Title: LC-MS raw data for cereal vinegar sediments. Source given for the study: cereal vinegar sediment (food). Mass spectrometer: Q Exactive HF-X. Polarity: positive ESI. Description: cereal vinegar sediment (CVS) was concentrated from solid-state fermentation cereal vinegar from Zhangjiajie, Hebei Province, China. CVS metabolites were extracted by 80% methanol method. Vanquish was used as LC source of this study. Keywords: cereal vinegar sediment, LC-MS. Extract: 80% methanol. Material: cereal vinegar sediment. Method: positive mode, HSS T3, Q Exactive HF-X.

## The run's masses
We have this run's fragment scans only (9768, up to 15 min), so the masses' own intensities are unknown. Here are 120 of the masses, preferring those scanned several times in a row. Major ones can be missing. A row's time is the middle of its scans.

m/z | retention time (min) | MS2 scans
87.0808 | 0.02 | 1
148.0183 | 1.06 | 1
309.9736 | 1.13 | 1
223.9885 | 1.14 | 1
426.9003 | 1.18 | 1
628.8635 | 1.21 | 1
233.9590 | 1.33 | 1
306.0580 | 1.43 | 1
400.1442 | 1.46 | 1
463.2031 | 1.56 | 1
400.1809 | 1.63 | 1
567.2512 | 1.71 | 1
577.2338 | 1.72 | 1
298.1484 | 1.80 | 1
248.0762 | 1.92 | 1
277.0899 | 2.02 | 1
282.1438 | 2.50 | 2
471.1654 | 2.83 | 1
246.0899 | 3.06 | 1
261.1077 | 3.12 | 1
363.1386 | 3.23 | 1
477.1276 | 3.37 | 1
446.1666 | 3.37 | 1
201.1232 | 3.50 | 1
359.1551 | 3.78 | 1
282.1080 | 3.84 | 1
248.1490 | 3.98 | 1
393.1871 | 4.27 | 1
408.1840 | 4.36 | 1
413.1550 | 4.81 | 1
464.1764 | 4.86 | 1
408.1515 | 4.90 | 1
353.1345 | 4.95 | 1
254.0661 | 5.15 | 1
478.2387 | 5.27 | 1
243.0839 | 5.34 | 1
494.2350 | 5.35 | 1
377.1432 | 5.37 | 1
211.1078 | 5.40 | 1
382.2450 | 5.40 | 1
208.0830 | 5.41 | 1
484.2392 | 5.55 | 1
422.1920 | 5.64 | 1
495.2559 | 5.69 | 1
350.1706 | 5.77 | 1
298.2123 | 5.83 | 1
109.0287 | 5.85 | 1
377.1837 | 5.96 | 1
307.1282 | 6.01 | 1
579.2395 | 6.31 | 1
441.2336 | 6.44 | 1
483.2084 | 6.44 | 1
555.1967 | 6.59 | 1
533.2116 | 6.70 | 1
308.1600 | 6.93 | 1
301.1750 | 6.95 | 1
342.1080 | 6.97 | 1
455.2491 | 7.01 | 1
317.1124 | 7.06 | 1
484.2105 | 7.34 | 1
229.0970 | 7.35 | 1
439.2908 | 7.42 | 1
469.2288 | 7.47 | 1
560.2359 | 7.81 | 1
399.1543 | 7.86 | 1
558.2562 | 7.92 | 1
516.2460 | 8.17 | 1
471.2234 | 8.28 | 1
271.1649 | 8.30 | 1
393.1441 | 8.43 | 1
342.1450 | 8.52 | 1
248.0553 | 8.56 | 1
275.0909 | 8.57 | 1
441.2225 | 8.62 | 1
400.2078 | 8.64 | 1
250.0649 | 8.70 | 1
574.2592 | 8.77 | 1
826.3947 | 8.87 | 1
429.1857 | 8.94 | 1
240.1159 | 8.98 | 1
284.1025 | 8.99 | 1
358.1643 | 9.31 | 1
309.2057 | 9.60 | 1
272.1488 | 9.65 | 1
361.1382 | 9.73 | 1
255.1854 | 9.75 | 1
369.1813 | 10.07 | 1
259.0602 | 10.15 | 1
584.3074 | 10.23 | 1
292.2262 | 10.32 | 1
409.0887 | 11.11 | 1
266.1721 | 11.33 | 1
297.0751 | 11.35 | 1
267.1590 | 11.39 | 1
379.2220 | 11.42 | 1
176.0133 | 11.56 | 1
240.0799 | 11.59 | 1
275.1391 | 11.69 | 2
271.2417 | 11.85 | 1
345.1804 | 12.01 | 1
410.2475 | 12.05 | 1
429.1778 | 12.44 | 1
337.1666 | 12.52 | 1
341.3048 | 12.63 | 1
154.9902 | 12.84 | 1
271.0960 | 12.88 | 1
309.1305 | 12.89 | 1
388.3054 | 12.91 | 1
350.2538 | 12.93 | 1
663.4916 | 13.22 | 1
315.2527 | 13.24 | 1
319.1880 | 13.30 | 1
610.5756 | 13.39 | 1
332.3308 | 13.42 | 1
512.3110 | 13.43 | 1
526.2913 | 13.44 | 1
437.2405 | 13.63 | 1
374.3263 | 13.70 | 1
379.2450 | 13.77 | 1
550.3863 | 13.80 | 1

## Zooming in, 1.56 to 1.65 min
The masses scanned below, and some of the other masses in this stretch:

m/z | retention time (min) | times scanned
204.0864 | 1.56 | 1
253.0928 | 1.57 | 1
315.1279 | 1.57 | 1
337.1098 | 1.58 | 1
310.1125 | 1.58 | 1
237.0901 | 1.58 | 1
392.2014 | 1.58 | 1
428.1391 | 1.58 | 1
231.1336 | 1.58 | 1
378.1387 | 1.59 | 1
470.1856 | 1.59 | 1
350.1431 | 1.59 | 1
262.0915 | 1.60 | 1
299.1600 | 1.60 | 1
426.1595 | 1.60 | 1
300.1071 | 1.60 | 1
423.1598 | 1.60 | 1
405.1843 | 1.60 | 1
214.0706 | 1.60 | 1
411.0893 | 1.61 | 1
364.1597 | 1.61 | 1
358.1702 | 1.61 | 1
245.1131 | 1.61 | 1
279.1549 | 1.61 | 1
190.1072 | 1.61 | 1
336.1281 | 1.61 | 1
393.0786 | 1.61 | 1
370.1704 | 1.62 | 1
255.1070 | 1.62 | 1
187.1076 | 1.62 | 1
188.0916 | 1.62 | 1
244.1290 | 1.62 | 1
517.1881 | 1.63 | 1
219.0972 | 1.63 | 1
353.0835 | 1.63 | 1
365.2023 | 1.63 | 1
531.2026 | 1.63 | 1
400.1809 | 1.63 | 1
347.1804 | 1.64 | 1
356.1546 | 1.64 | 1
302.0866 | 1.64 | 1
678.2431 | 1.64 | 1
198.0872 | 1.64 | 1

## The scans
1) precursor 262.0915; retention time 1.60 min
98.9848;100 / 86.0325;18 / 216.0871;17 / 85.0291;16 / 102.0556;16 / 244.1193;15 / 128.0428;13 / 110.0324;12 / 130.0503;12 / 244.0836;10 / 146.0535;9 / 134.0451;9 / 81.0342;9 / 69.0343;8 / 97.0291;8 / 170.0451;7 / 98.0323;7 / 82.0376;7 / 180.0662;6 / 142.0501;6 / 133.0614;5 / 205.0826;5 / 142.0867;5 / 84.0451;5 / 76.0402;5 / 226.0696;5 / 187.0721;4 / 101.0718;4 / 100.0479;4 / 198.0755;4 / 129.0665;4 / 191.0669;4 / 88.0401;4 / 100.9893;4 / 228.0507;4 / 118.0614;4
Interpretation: Ion formula probably C10H16NO7+. Much of the strong signal is not assigned to this ion.

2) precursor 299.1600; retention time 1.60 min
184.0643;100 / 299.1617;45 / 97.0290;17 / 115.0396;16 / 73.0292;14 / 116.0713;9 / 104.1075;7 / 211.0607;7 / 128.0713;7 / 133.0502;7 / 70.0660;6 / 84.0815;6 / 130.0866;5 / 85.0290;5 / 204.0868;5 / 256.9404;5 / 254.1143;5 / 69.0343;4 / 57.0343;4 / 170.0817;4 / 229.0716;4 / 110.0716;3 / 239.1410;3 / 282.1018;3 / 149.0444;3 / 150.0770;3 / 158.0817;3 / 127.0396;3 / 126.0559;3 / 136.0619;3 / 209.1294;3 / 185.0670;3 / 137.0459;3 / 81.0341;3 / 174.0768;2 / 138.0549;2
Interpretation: Candidate ion formulas, none certain: C14H23N2O5+ 0.57. The first would be C14H22N2O5 as [M+H]+. If C14H23N2O5+: fragment formulas: 211.0607 C10H11O5+, 204.0868 C8H14NO5+, 133.0502 C5H9O4+, 130.0866 C6H12NO2+, 128.0713 C6H10NO2+, 116.0713 C5H10NO2+, 115.0396 C5H7O3+, 104.1075 C5H14NO+, 97.0290 C5H5O2+, 85.0290 C4H5O2+, 84.0815 C5H10N+, 73.0292 C3H5O2+, 70.0660 C4H8N+, 69.0343 C4H5O+, 57.0343 C3H5O+.

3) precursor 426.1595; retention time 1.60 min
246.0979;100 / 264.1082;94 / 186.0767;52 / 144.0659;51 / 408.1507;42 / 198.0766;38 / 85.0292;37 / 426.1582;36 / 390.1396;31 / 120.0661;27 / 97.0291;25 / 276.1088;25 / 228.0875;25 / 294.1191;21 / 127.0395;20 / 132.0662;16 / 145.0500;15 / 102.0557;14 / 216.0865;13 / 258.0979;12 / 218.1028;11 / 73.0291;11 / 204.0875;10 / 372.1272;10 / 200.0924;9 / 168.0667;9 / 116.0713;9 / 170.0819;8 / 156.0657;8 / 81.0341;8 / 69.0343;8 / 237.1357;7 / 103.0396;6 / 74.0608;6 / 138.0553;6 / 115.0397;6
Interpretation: Ion formula probably C16H28NO12+.
Fragment ions:
- 426.1582 precursor
- 408.1507 C16H26NO11+
- 294.1191 C11H20NO8+
- 276.1088 C11H18NO7+
- 264.1082 C10H18NO7+
- 258.0979 C11H16NO6+
- 246.0979 C10H16NO6+
- 228.0875 C10H14NO5+
- 218.1028 C9H16NO5+
- 204.0875 C8H14NO5+
- 200.0924 C9H14NO4+
- 198.0766 C9H12NO4+
- 186.0767 C8H12NO4+
- 170.0819 C8H12NO3+
- 168.0667 C8H10NO3+
- 156.0657 C7H10NO3+
- 145.0500 C6H9O4+
- 144.0659 C6H10NO3+
- 138.0553 C7H8NO2+
- 132.0662 C5H10NO3+
- 127.0395 C6H7O3+
- 120.0661 C4H10NO3+
- 116.0713 C5H10NO2+
- 115.0397 C5H7O3+
- 103.0396 C4H7O3+
- 102.0557 C4H8NO2+
- 97.0291 C5H5O2+
- 85.0292 C4H5O2+
- 81.0341 C5H5O+
- 74.0608 C3H8NO+
- 73.0291 C3H5O2+
- 69.0343 C4H5O+

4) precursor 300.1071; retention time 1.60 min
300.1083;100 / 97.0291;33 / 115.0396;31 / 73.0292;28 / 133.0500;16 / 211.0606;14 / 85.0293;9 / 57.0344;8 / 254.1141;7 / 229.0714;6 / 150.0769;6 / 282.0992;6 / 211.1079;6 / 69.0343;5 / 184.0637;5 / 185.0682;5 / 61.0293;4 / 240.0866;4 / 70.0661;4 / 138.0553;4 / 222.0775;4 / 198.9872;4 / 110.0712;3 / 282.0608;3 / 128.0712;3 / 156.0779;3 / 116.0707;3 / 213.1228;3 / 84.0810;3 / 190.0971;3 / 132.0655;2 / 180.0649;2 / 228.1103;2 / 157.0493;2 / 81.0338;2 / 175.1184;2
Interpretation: Ion formula probably C13H18NO7+.
Fragment ions:
- 300.1083 precursor
- 282.0992 C13H16NO6+
- 229.0714 C10H13O6+
- 222.0775 C11H12NO4+
- 211.0606 C10H11O5+
- 185.0682 C8H11NO4+•
- 157.0493 C7H9O4+
- 150.0769 C5H12NO4+
- 138.0553 C7H8NO2+
- 133.0500 C5H9O4+
- 132.0655 C5H10NO3+
- 128.0712 C6H10NO2+
- 116.0707 C5H10NO2+
- 115.0396 C5H7O3+
- 97.0291 C5H5O2+
- 85.0293 C4H5O2+
- 84.0810 C5H10N+
- 81.0338 C5H5O+
- 73.0292 C3H5O2+
- 70.0661 C4H8N+
- 69.0343 C4H5O+
- 61.0293 C2H5O2+
- 57.0344 C3H5O+

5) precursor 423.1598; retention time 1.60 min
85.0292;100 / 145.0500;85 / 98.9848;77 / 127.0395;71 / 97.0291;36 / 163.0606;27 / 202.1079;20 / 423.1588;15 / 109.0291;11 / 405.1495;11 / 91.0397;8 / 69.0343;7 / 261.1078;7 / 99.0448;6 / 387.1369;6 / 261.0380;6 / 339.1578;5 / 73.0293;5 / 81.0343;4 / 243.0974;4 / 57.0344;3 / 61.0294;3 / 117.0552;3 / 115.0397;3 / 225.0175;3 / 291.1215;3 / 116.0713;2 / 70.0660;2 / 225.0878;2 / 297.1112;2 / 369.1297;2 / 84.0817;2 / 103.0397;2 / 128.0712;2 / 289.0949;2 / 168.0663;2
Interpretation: By mass alone: 163.0606 C6H11O5+, 145.0500 C6H9O4+, 127.0395 C6H7O3+, 109.0291 C6H5O2+, 99.0448 C5H7O2+, 97.0291 C5H5O2+, 91.0397 C3H7O3+, 85.0292 C4H5O2+, 69.0343 C4H5O+. Possible markers: 163.0606 (hexose oxonium).

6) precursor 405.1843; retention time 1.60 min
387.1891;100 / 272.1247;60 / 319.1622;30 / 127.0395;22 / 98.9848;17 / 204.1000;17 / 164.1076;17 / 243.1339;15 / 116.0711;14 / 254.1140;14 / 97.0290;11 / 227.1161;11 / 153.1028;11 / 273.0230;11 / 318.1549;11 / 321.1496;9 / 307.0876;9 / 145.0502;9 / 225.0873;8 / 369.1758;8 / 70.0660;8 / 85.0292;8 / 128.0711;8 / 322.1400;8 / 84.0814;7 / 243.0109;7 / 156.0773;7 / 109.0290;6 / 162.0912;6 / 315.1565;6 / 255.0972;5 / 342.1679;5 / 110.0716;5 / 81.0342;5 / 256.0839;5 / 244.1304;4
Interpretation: Losses from the precursor: C6H10O5 to 243.1339. By mass alone: 164.1076 C10H14NO+, 156.0773 C6H10N3O2+, 153.1028 C8H13N2O+, 145.0502 C6H9O4+, 128.0711 C6H10NO2+, 127.0395 C6H7O3+, 116.0711 C5H10NO2+, 109.0290 C6H5O2+, 97.0290 C5H5O2+, 85.0292 C4H5O2+, 84.0814 C5H10N+.

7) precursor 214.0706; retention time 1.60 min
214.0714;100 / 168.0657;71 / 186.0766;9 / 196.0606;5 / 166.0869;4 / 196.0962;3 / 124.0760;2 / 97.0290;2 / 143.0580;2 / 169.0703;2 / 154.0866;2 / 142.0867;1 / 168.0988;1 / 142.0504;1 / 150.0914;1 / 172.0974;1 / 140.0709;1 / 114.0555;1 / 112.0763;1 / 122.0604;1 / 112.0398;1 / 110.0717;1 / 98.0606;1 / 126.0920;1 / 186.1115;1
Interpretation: Ion formula C9H12NO5+; adduct and structure open.
Fragment ions:
- 214.0714 precursor
- 196.0606 C9H10NO4+
- 186.0766 C8H12NO4+
- 168.0657 C8H10NO3+

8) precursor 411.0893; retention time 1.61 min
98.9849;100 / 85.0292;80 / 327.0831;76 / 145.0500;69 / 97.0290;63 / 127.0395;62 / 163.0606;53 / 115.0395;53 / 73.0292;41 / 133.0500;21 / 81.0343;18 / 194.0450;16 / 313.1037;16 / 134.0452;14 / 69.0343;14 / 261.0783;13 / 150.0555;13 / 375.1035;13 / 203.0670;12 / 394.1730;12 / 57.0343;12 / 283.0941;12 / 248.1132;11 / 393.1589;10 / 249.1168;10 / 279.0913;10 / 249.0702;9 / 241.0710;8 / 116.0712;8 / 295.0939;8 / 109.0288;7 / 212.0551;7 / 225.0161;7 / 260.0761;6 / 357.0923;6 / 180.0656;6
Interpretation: By mass alone: 163.0606 C6H11O5+, 145.0500 C6H9O4+, 133.0500 C5H9O4+, 127.0395 C6H7O3+, 116.0712 C5H10NO2+, 115.0395 C5H7O3+, 109.0288 C6H5O2+, 97.0290 C5H5O2+, 85.0292 C4H5O2+, 81.0343 C5H5O+, 73.0292 C3H5O2+, 69.0343 C4H5O+. Possible markers: 163.0606 (hexose oxonium).

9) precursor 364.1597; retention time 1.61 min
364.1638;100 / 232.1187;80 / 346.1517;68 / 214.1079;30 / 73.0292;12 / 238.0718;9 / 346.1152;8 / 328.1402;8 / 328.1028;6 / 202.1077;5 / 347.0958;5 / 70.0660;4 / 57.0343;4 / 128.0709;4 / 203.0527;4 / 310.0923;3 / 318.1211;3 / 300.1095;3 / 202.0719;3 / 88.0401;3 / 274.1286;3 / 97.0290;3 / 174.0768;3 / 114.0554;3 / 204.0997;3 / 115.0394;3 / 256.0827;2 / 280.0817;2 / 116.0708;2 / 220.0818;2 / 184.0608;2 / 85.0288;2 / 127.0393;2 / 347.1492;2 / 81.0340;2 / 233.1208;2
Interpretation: Ion C15H26NO9+, likely [M+H]+ of C15H25NO9; structure open.
Fragment ions:
- 364.1638 precursor
- 346.1517 C15H24NO8+
- 328.1402 C15H22NO7+
- 300.1095 C13H18NO7+
- 232.1187 C10H18NO5+
- 214.1079 C10H16NO4+
- 202.1077 C9H16NO4+
- 128.0709 C6H10NO2+
- 73.0292 C3H5O2+
- 70.0660 C4H8N+
- 57.0343 C3H5O+

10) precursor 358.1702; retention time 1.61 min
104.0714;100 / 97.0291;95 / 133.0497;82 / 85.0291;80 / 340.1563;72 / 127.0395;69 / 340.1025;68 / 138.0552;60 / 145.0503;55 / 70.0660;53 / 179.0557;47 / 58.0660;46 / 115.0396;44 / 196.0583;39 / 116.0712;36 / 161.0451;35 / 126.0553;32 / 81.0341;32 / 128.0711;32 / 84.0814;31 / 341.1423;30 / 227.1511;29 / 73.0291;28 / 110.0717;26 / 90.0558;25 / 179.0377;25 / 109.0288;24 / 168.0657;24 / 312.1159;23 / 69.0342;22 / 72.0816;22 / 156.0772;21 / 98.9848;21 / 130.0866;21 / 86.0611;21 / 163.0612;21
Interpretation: Ion formula probably C13H28NO10+.
Fragment ions:
- 179.0557 C6H11O6+
- 168.0657 C8H10NO3+
- 163.0612 C6H11O5+
- 161.0451 C6H9O5+
- 145.0503 C6H9O4+
- 133.0497 C5H9O4+
- 127.0395 C6H7O3+
- 115.0396 C5H7O3+
- 109.0288 C6H5O2+
- 97.0291 C5H5O2+
- 85.0291 C4H5O2+
- 81.0341 C5H5O+
- 73.0291 C3H5O2+
- 69.0342 C4H5O+

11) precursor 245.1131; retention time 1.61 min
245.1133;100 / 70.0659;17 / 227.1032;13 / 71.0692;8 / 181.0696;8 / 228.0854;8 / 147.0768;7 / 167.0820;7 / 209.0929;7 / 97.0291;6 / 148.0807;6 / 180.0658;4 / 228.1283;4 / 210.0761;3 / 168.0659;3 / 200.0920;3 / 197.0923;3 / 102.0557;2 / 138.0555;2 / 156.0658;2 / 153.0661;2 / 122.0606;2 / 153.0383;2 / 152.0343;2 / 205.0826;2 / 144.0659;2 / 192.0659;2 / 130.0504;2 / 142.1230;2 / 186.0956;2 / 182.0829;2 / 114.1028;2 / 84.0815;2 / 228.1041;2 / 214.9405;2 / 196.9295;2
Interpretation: Ion C10H17N2O5+, likely [M+H]+ of C10H16N2O5; structure open. Likely class: Carboxylic acids and derivatives.
Fragment ions:
- 245.1133 precursor
- 227.1032 C10H15N2O4+
- 210.0761 C10H12NO4+
- 209.0929 C10H13N2O3+
- 205.0826 C7H13N2O5+
- 200.0920 C9H14NO4+
- 197.0923 C9H13N2O3+
- 192.0659 C10H10NO3+
- 182.0829 C9H12NO3+
- 180.0658 C9H10NO3+
- 168.0659 C8H10NO3+
- 167.0820 C8H11N2O2+
- 156.0658 C7H10NO3+
- 153.0661 C7H9N2O2+
- 152.0343 C7H6NO3+
- 147.0768 C5H11N2O3+
- 144.0659 C6H10NO3+
- 142.1230 C8H16NO+
- 138.0555 C7H8NO2+
- 130.0504 C5H8NO3+
- 122.0606 C7H8NO+
- 102.0557 C4H8NO2+
- 97.0291 C5H5O2+
- 84.0815 C5H10N+
- 70.0659 C4H8N+

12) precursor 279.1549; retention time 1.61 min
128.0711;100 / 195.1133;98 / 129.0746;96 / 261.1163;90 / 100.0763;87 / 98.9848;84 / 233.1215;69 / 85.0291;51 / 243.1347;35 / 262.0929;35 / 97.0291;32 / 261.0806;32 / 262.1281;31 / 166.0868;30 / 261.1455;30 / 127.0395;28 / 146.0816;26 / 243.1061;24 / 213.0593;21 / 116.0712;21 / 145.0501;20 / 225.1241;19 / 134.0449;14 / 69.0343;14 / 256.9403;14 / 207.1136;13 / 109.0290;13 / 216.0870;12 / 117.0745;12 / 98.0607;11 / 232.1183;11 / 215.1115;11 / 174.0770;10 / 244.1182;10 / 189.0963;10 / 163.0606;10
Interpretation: Ion formula probably C11H23N2O6+.
Fragment ions:
- 261.1455 C11H21N2O5+
- 244.1182 C11H18NO5+
- 243.1347 C11H19N2O4+
- 232.1183 C10H18NO5+
- 225.1241 C11H17N2O3+
- 216.0870 C9H14NO5+
- 207.1136 C11H15N2O2+
- 195.1133 C10H15N2O2+
- 174.0770 C7H12NO4+
- 166.0868 C9H12NO2+
- 163.0606 C6H11O5+
- 146.0816 C6H12NO3+
- 145.0501 C6H9O4+
- 134.0449 C4H8NO4+
- 128.0711 C6H10NO2+
- 127.0395 C6H7O3+
- 116.0712 C5H10NO2+
- 109.0290 C6H5O2+
- 100.0763 C5H10NO+
- 98.0607 C5H8NO+
- 97.0291 C5H5O2+
- 85.0291 C4H5O2+
- 69.0343 C4H5O+

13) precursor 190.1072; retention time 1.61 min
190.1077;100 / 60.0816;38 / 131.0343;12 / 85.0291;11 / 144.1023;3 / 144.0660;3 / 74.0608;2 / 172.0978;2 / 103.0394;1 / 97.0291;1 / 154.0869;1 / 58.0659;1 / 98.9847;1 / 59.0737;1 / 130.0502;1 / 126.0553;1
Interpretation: Ion formula C8H16NO4+; adduct and structure open.
Fragment ions:
- 190.1077 precursor
- 172.0978 C8H14NO3+
- 144.1023 C7H14NO2+
- 144.0660 C6H10NO3+
- 131.0343 C5H7O4+
- 85.0291 C4H5O2+
- 74.0608 C3H8NO+
- 60.0816 C3H10N+

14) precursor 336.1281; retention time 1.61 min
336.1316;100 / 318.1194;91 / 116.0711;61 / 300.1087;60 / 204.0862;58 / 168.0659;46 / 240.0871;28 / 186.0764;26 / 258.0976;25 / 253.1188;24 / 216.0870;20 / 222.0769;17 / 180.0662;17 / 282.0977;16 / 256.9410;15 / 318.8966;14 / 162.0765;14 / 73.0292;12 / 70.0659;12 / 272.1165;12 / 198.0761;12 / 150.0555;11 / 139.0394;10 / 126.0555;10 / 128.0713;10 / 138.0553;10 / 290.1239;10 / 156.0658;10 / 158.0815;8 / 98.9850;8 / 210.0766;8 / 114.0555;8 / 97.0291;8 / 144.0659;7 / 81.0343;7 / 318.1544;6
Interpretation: Ion formula C13H22NO9+; adduct and structure open.
Fragment ions:
- 336.1316 precursor
- 318.1194 C13H20NO8+
- 300.1087 C13H18NO7+
- 290.1239 C12H20NO7+
- 282.0977 C13H16NO6+
- 258.0976 C11H16NO6+
- 240.0871 C11H14NO5+
- 222.0769 C11H12NO4+
- 216.0870 C9H14NO5+
- 210.0766 C10H12NO4+
- 198.0761 C9H12NO4+
- 186.0764 C8H12NO4+
- 180.0662 C9H10NO3+
- 168.0659 C8H10NO3+
- 162.0765 C6H12NO4+
- 158.0815 C7H12NO3+
- 156.0658 C7H10NO3+
- 150.0555 C8H8NO2+
- 144.0659 C6H10NO3+
- 139.0394 C7H7O3+
- 138.0553 C7H8NO2+
- 128.0713 C6H10NO2+
- 126.0555 C6H8NO2+
- 116.0711 C5H10NO2+
- 114.0555 C5H8NO2+
- 97.0291 C5H5O2+
- 81.0343 C5H5O+
- 73.0292 C3H5O2+
- 70.0659 C4H8N+

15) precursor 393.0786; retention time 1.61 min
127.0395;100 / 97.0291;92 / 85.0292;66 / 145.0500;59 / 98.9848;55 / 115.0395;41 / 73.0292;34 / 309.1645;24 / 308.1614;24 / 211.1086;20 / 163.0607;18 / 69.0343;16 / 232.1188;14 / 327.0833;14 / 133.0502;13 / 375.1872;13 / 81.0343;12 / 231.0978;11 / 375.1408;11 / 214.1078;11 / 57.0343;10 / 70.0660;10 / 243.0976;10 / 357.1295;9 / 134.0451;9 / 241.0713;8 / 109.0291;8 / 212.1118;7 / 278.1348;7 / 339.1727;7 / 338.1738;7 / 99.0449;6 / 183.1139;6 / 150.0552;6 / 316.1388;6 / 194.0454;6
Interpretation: By mass alone: 163.0607 C6H11O5+, 150.0552 C8H8NO2+, 145.0500 C6H9O4+, 133.0502 C5H9O4+, 127.0395 C6H7O3+, 115.0395 C5H7O3+, 109.0291 C6H5O2+, 99.0449 C5H7O2+, 97.0291 C5H5O2+, 85.0292 C4H5O2+, 81.0343 C5H5O+, 73.0292 C3H5O2+, 70.0660 C4H8N+, 69.0343 C4H5O+. Possible markers: 163.0607 (hexose oxonium).

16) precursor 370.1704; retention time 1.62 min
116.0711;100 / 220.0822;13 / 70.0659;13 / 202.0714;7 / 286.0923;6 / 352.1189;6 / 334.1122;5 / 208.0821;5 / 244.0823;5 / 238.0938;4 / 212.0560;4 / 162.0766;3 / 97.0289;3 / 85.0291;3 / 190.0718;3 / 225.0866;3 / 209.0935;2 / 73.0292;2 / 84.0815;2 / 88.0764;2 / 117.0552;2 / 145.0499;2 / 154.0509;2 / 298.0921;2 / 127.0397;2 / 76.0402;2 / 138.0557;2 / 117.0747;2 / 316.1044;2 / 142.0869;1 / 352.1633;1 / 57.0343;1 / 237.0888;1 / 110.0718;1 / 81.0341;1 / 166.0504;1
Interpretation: Ion formula C14H28NO10+; adduct and structure open.
Fragment ions:
- 286.0923 C12H16NO7+
- 238.0938 C8H16NO7+
- 220.0822 C8H14NO6+
- 208.0821 C7H14NO6+
- 202.0714 C8H12NO5+
- 116.0711 C5H10NO2+
- 70.0659 C4H8N+

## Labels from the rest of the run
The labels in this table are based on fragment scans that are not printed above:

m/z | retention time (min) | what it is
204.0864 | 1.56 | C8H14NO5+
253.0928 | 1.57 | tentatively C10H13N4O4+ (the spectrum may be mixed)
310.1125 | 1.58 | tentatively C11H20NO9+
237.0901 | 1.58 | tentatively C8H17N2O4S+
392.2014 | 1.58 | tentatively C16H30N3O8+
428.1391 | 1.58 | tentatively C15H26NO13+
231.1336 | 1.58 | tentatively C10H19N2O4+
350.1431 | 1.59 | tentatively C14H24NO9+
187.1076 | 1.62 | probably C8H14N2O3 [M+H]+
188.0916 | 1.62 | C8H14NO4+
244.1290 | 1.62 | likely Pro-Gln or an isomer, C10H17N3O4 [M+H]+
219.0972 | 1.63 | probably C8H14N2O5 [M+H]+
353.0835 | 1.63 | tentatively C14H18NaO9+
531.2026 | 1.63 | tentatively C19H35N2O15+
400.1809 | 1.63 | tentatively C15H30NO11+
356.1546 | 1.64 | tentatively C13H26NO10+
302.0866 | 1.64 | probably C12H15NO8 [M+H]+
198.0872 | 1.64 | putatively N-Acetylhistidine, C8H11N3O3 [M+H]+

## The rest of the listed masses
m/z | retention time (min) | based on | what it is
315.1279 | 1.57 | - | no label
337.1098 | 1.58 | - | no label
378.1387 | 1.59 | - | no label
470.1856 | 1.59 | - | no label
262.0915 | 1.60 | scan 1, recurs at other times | tentatively C10H16NO7+ (the spectrum may be mixed) (perhaps background, or a peak's tail)
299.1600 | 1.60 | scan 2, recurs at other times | no label (perhaps background, or a peak's tail)
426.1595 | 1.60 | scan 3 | tentatively C16H28NO12+
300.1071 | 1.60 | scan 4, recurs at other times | tentatively C13H18NO7+ (perhaps background, or a peak's tail)
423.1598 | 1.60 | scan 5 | no label
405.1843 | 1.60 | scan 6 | no label
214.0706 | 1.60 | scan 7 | C9H12NO5+
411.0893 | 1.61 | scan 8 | no label
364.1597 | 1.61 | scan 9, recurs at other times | probably C15H25NO9 [M+H]+ (perhaps background, or a peak's tail)
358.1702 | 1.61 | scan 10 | tentatively C13H28NO10+
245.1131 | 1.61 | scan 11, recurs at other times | probably C10H16N2O5 [M+H]+ (perhaps background, or a peak's tail)
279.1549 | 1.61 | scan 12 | tentatively C11H23N2O6+
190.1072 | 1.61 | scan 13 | C8H16NO4+
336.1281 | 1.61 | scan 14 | C13H22NO9+
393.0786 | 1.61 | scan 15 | no label
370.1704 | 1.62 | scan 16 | C14H28NO10+
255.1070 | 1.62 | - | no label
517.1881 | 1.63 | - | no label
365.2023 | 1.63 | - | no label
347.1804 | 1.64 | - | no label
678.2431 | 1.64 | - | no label